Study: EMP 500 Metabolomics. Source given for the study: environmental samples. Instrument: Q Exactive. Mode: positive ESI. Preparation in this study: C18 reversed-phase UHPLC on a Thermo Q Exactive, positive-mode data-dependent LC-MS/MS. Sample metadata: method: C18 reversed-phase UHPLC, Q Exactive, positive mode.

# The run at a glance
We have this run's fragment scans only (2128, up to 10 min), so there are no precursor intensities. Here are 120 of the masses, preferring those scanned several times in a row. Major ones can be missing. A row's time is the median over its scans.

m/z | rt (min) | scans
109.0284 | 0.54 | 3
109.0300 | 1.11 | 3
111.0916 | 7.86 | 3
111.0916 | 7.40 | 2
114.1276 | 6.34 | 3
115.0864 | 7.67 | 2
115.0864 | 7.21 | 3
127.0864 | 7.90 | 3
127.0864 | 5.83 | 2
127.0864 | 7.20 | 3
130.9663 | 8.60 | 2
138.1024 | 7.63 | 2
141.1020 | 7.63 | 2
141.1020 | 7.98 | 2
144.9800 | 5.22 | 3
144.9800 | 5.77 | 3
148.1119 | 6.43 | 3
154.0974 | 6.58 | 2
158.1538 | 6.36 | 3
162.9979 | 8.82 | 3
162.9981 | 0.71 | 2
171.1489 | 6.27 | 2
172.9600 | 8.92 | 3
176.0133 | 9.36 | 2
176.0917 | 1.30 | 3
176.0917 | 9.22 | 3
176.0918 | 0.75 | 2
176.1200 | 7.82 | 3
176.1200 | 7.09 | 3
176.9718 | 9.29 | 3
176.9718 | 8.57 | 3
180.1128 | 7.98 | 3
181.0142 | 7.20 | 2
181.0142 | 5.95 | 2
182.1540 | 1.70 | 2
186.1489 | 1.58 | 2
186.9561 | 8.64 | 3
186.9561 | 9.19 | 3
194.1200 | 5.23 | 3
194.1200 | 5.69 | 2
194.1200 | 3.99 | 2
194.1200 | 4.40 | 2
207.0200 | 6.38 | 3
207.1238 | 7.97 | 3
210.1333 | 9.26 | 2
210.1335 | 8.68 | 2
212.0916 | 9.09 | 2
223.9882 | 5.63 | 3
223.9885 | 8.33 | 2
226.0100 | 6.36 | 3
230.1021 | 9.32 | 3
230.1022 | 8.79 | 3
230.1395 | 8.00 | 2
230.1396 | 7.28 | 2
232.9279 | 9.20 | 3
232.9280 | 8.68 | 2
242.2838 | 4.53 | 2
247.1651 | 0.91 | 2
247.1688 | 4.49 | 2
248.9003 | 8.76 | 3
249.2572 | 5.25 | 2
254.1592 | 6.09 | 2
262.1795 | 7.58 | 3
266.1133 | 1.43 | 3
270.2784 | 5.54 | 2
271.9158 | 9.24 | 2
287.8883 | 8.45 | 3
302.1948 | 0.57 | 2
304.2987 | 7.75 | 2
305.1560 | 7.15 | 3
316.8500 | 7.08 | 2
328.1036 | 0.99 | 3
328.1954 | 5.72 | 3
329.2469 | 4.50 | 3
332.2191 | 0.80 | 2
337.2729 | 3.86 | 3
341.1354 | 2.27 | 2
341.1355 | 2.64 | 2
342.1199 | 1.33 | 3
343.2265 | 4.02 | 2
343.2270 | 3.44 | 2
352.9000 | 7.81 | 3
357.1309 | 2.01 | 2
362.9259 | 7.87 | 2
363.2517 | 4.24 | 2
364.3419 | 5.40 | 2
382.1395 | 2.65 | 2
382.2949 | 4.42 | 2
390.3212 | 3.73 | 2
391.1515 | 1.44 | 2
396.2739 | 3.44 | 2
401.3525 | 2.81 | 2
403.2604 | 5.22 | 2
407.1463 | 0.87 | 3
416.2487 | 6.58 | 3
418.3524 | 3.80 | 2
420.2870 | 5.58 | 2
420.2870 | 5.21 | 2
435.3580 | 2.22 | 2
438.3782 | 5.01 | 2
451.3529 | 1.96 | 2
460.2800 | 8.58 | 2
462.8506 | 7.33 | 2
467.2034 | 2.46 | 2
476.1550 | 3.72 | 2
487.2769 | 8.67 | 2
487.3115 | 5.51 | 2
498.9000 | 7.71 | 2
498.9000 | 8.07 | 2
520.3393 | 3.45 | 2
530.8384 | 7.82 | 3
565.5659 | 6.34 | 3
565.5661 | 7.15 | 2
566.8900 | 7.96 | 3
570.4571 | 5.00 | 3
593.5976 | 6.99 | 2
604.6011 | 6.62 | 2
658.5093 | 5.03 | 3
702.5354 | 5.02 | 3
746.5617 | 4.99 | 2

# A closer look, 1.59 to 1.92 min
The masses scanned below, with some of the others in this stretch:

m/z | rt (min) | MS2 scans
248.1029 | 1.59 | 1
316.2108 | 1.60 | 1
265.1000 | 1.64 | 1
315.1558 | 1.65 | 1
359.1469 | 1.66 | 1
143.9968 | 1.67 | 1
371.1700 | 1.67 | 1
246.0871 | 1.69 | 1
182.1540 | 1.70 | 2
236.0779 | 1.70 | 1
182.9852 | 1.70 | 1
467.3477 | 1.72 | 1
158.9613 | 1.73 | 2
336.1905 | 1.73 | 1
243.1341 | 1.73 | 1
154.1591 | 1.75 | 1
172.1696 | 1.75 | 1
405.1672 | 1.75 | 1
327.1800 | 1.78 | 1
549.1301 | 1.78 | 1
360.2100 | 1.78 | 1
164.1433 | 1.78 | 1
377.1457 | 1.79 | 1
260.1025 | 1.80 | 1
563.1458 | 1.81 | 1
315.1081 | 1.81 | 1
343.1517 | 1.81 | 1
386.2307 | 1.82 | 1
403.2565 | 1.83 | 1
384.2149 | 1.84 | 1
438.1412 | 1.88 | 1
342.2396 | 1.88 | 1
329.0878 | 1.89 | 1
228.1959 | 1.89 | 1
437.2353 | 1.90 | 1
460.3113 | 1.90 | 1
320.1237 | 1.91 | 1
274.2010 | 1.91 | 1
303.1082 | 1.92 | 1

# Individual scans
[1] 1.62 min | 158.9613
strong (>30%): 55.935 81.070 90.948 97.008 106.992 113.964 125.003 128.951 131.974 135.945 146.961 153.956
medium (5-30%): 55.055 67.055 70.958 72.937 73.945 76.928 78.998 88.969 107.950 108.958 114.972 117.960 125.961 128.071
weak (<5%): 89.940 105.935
Likely salt cluster ion. Estimated probability 0.80.

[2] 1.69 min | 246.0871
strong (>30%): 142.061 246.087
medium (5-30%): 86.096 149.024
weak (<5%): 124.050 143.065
Best ion formula, uncertain: C12H12N3O3+. Another ion of the same compound would help confirm this. Estimated probability 0.69.
Peak formulas, by exact mass: 142.061 C5H8N3O2+; 149.024 C8H5O3+; 246.087 precursor

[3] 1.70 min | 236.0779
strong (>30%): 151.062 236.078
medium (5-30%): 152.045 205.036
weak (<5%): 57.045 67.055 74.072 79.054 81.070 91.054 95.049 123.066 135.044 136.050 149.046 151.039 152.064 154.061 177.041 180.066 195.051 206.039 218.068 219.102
Ion C9H10N5O3+, likely [M+H]+ of C9H9N5O3; structure open. Estimated probability 0.89.
Peak formulas, by exact mass: 123.066 C5H7N4+; 149.046 C6H5N4O+; 151.062 C6H7N4O+; 152.045 C6H6N3O2+; 154.061 C6H8N3O2+; 195.051 C7H7N4O3+; 205.036 C8H5N4O3+; 236.078 precursor

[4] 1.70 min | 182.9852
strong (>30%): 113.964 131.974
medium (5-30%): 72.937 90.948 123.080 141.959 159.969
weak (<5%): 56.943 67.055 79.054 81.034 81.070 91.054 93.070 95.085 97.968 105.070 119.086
Likely inorganic or metal-containing ion. Estimated probability 0.80.

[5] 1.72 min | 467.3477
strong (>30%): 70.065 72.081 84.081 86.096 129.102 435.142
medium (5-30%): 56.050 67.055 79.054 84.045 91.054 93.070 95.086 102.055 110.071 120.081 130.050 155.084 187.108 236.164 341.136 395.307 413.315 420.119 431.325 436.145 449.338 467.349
Best ion formula, uncertain: C26H47N2O5+. Another ion of the same compound would help confirm this. Estimated probability 0.58.
Peak formulas, by exact mass: 56.050 C3H6N+; 67.055 C5H7+; 70.065 C4H8N+; 72.081 C4H10N+; 79.054 C6H7+; 84.045 C4H6NO+; 84.081 C5H10N+; 86.096 C5H12N+; 91.054 C7H7+; 93.070 C7H9+; 95.086 C7H11+; 102.055 C4H8NO2+; 120.081 C8H10N+; 129.102 C6H13N2O+; 130.050 C5H8NO3+; 187.108 C8H15N2O3+; 236.164 C14H22NO2+; 395.307 C26H39N2O+; 413.315 C26H41N2O2+; 431.325 C26H43N2O3+; 449.338 C26H45N2O4+; 467.349 precursor

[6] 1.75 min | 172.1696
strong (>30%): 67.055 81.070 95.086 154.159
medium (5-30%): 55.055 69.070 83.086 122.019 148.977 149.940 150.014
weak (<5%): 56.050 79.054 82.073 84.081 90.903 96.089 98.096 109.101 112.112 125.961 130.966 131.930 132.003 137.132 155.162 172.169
Ion C10H22NO+, likely [M+H]+ of C10H21NO; structure open. Estimated probability 0.90.
Peak formulas, by exact mass: 55.055 C4H7+; 67.055 C5H7+; 69.070 C5H9+; 81.070 C6H9+; 83.086 C6H11+; 95.086 C7H11+; 154.159 C10H20N+; 172.169 precursor

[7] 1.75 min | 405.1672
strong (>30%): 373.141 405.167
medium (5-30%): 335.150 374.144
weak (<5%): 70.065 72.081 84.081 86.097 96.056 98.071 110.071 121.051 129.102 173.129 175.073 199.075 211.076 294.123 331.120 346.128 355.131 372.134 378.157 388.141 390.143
Ion C21H21N6O3+, likely [M+H]+ of C21H20N6O3; structure open. Estimated probability 0.83.
Peak formulas, by exact mass: 70.065 C4H8N+; 86.097 C5H12N+; 96.056 C4H6N3+; 110.071 C5H8N3+; 121.051 C5H5N4+; 294.123 C17H16N3O2+; 335.150 C19H19N4O2+; 355.131 C20H15N6O+; 373.141 C20H17N6O2+; 388.141 C21H18N5O3+; 405.167 precursor

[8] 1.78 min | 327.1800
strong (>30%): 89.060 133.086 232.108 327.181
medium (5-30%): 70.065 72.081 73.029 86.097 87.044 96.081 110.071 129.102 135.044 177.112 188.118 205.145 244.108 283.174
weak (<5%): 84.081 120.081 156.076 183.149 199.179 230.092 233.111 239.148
By mass alone: 156.076 C6H10N3O2+, 133.086 C6H13O3+, 129.102 C6H13N2O+, 110.071 C5H8N3+, 96.081 C6H10N+, 89.060 C4H9O2+, 87.044 C4H7O2+, 86.097 C5H12N+, 84.081 C5H10N+, 73.029 C3H5O2+, 72.081 C4H10N+, 70.065 C4H8N+.

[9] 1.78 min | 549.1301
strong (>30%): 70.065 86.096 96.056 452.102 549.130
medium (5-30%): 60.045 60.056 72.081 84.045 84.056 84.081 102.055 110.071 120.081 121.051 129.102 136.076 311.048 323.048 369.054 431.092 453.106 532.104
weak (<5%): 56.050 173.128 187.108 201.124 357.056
Precursor loses NH3 to 532.104. Tentative formulas, best first: C19H25N4O15+, score 0.76; C20H29N4O10S2+, score 0.19. Under C19H25N4O15+: assigned product ions: 532.104 C19H22N3O15+, 431.092 C16H19N2O12+, 357.056 C13H13N2O10+, 311.048 C7H11N4O10+, 201.124 C9H17N2O3+, 187.108 C8H15N2O3+, 173.128 C8H17N2O2+, 136.076 C8H10NO+, 129.102 C6H13N2O+, 121.051 C5H5N4+, 120.081 C8H10N+, 110.071 C5H8N3+, 102.055 C4H8NO2+, 96.056 C4H6N3+, 86.096 C5H12N+, 84.081 C5H10N+, 84.056 C3H6N3+, 84.045 C4H6NO+, 72.081 C4H10N+, 70.065 C4H8N+, 60.045 C2H6NO+, 56.050 C3H6N+.

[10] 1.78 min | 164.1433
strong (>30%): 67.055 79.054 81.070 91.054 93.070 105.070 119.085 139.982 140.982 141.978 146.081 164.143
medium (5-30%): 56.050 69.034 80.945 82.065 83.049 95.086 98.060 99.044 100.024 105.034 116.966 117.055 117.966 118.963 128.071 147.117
Ion formula C11H18N+; adduct and structure open.

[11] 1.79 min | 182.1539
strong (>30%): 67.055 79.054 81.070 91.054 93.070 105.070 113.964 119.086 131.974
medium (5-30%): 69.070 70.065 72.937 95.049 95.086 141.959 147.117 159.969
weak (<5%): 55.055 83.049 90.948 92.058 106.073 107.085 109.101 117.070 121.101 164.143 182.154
Ion formula C11H20NO+; adduct and structure open. Estimated probability 1.00.
Peak formulas, by exact mass: 55.055 C4H7+; 67.055 C5H7+; 69.070 C5H9+; 70.065 C4H8N+; 79.054 C6H7+; 81.070 C6H9+; 91.054 C7H7+; 93.070 C7H9+; 95.049 C6H7O+; 95.086 C7H11+; 105.070 C8H9+; 119.086 C9H11+; 147.117 C11H15+; 164.143 C11H18N+; 182.154 precursor

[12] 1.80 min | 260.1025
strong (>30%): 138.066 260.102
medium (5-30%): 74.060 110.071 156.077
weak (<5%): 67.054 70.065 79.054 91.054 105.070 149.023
Best ion formula, uncertain: C13H14N3O3+. Estimated probability 0.68.
Peak formulas, by exact mass: 74.060 C3H8NO+; 110.071 C5H8N3+; 138.066 C6H8N3O+; 156.077 C6H10N3O2+; 260.102 precursor

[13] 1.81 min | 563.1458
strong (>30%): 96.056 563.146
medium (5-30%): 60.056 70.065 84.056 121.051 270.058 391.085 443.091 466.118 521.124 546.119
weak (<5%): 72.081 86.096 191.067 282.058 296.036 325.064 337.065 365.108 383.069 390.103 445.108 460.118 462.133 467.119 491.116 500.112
Precursor loses NH3 to 546.119. Tentative formulas, best first: C20H27N4O15+, score 0.69; C26H29Cl2N4O6+, score 0.11. Under C20H27N4O15+: assigned ions: 546.119 C20H24N3O15+, 521.124 C19H25N2O15+, 491.116 C18H23N2O14+, 466.118 C17H24NO14+, 460.118 C17H22N3O12+, 445.108 C17H21N2O12+, 390.103 C15H20NO11+, 296.036 C7H10N3O10+, 191.067 C6H11N2O5+, 121.051 C5H5N4+, 96.056 C4H6N3+, 86.096 C5H12N+, 84.056 C3H6N3+, 72.081 C4H10N+, 70.065 C4H8N+.

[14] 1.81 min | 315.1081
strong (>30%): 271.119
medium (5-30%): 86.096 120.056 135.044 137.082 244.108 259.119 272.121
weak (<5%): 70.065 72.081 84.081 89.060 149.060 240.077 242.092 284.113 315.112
Precursor loses CO2 to 271.119. By mass alone: 137.082 C6H9N4+, 120.056 C6H6N3+, 86.096 C5H12N+. Tentative formulas, best first: C15H15N4O4+, score 0.38.

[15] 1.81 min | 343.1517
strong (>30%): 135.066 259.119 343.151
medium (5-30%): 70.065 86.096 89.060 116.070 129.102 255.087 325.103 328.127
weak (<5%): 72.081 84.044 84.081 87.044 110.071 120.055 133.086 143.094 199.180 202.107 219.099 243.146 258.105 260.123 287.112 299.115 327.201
By mass alone: 135.066 C6H7N4+, 133.086 C6H13O3+, 129.102 C6H13N2O+, 116.070 C5H10NO2+, 89.060 C4H9O2+, 87.044 C4H7O2+, 86.096 C5H12N+, 84.081 C5H10N+, 72.081 C4H10N+, 70.065 C4H8N+.

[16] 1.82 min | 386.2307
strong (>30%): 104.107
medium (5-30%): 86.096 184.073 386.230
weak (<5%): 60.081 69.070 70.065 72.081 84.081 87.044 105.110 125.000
By mass alone: 104.107 C5H14NO+, 86.096 C5H12N+. Tentative formulas, best first: C23H32NO4+, score 0.50.

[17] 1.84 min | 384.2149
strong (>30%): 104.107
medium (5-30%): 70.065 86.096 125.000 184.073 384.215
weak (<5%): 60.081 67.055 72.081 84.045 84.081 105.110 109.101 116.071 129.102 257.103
Tentatively the lipid LPC 8:0 (C16H34NO7P, [M+H]+). Estimated probability 0.58.
Peak formulas, by exact mass: 70.065 C4H8N+; 72.081 C4H10N+; 84.081 C5H10N+; 86.096 C5H12N+; 104.107 C5H14NO+; 125.000 C2H6O4P+; 184.073 C5H15NO4P+; 384.215 precursor

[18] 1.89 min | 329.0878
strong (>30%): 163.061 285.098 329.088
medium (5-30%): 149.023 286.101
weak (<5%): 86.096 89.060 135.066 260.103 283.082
Best ion formula, uncertain: C15H13N4O5+. Estimated probability 0.73.
Peak formulas, by exact mass: 149.023 C8H5O3+; 163.061 C7H7N4O+; 285.098 C14H13N4O3+; 329.088 precursor

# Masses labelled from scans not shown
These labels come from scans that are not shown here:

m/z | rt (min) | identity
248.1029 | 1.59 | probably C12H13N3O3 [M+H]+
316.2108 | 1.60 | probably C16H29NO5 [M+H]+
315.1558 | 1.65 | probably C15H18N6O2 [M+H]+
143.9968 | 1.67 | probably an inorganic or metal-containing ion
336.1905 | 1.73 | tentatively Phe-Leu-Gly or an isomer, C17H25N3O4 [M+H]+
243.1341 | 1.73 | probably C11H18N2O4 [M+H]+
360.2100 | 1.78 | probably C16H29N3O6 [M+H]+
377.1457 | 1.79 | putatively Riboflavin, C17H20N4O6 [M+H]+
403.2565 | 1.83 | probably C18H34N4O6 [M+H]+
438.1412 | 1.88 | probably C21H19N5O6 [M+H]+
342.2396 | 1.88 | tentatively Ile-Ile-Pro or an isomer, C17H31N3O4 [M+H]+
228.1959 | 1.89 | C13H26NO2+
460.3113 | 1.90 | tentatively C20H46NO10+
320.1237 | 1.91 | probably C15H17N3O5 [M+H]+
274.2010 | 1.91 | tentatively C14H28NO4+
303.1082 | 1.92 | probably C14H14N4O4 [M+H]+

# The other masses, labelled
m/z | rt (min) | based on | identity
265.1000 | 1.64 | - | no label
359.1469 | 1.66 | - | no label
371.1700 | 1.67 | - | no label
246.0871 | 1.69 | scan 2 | tentatively C12H12N3O3+
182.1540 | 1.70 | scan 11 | C11H20NO+
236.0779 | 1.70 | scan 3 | probably C9H9N5O3 [M+H]+
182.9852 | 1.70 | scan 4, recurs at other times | probably an inorganic or metal-containing ion (perhaps background, or a peak's tail)
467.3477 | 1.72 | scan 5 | tentatively C26H47N2O5+
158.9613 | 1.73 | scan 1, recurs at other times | probably a salt cluster ion (perhaps background, or a peak's tail)
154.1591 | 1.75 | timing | probably [M+H-H2O]+ of the molecule that gives 172.1696 (C10H21NO)
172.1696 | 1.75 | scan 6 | probably C10H21NO [M+H]+
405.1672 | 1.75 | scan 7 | probably C21H20N6O3 [M+H]+
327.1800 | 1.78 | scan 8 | no label
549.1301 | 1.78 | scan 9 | no label
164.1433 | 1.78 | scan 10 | probably C11H18N+
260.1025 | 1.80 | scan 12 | tentatively C13H14N3O3+
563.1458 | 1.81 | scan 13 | no label
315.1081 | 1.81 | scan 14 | no label
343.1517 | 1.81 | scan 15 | no label
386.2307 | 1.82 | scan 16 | no label
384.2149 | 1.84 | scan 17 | tentatively LPC 8:0, C16H34NO7P [M+H]+
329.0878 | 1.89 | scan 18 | tentatively C15H13N4O5+
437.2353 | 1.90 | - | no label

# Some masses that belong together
- At 1.75 min, 2 masses probably come from one molecule, C10H21NO: 172.1696 [M+H]+ and 154.1591 [M+H-H2O]+.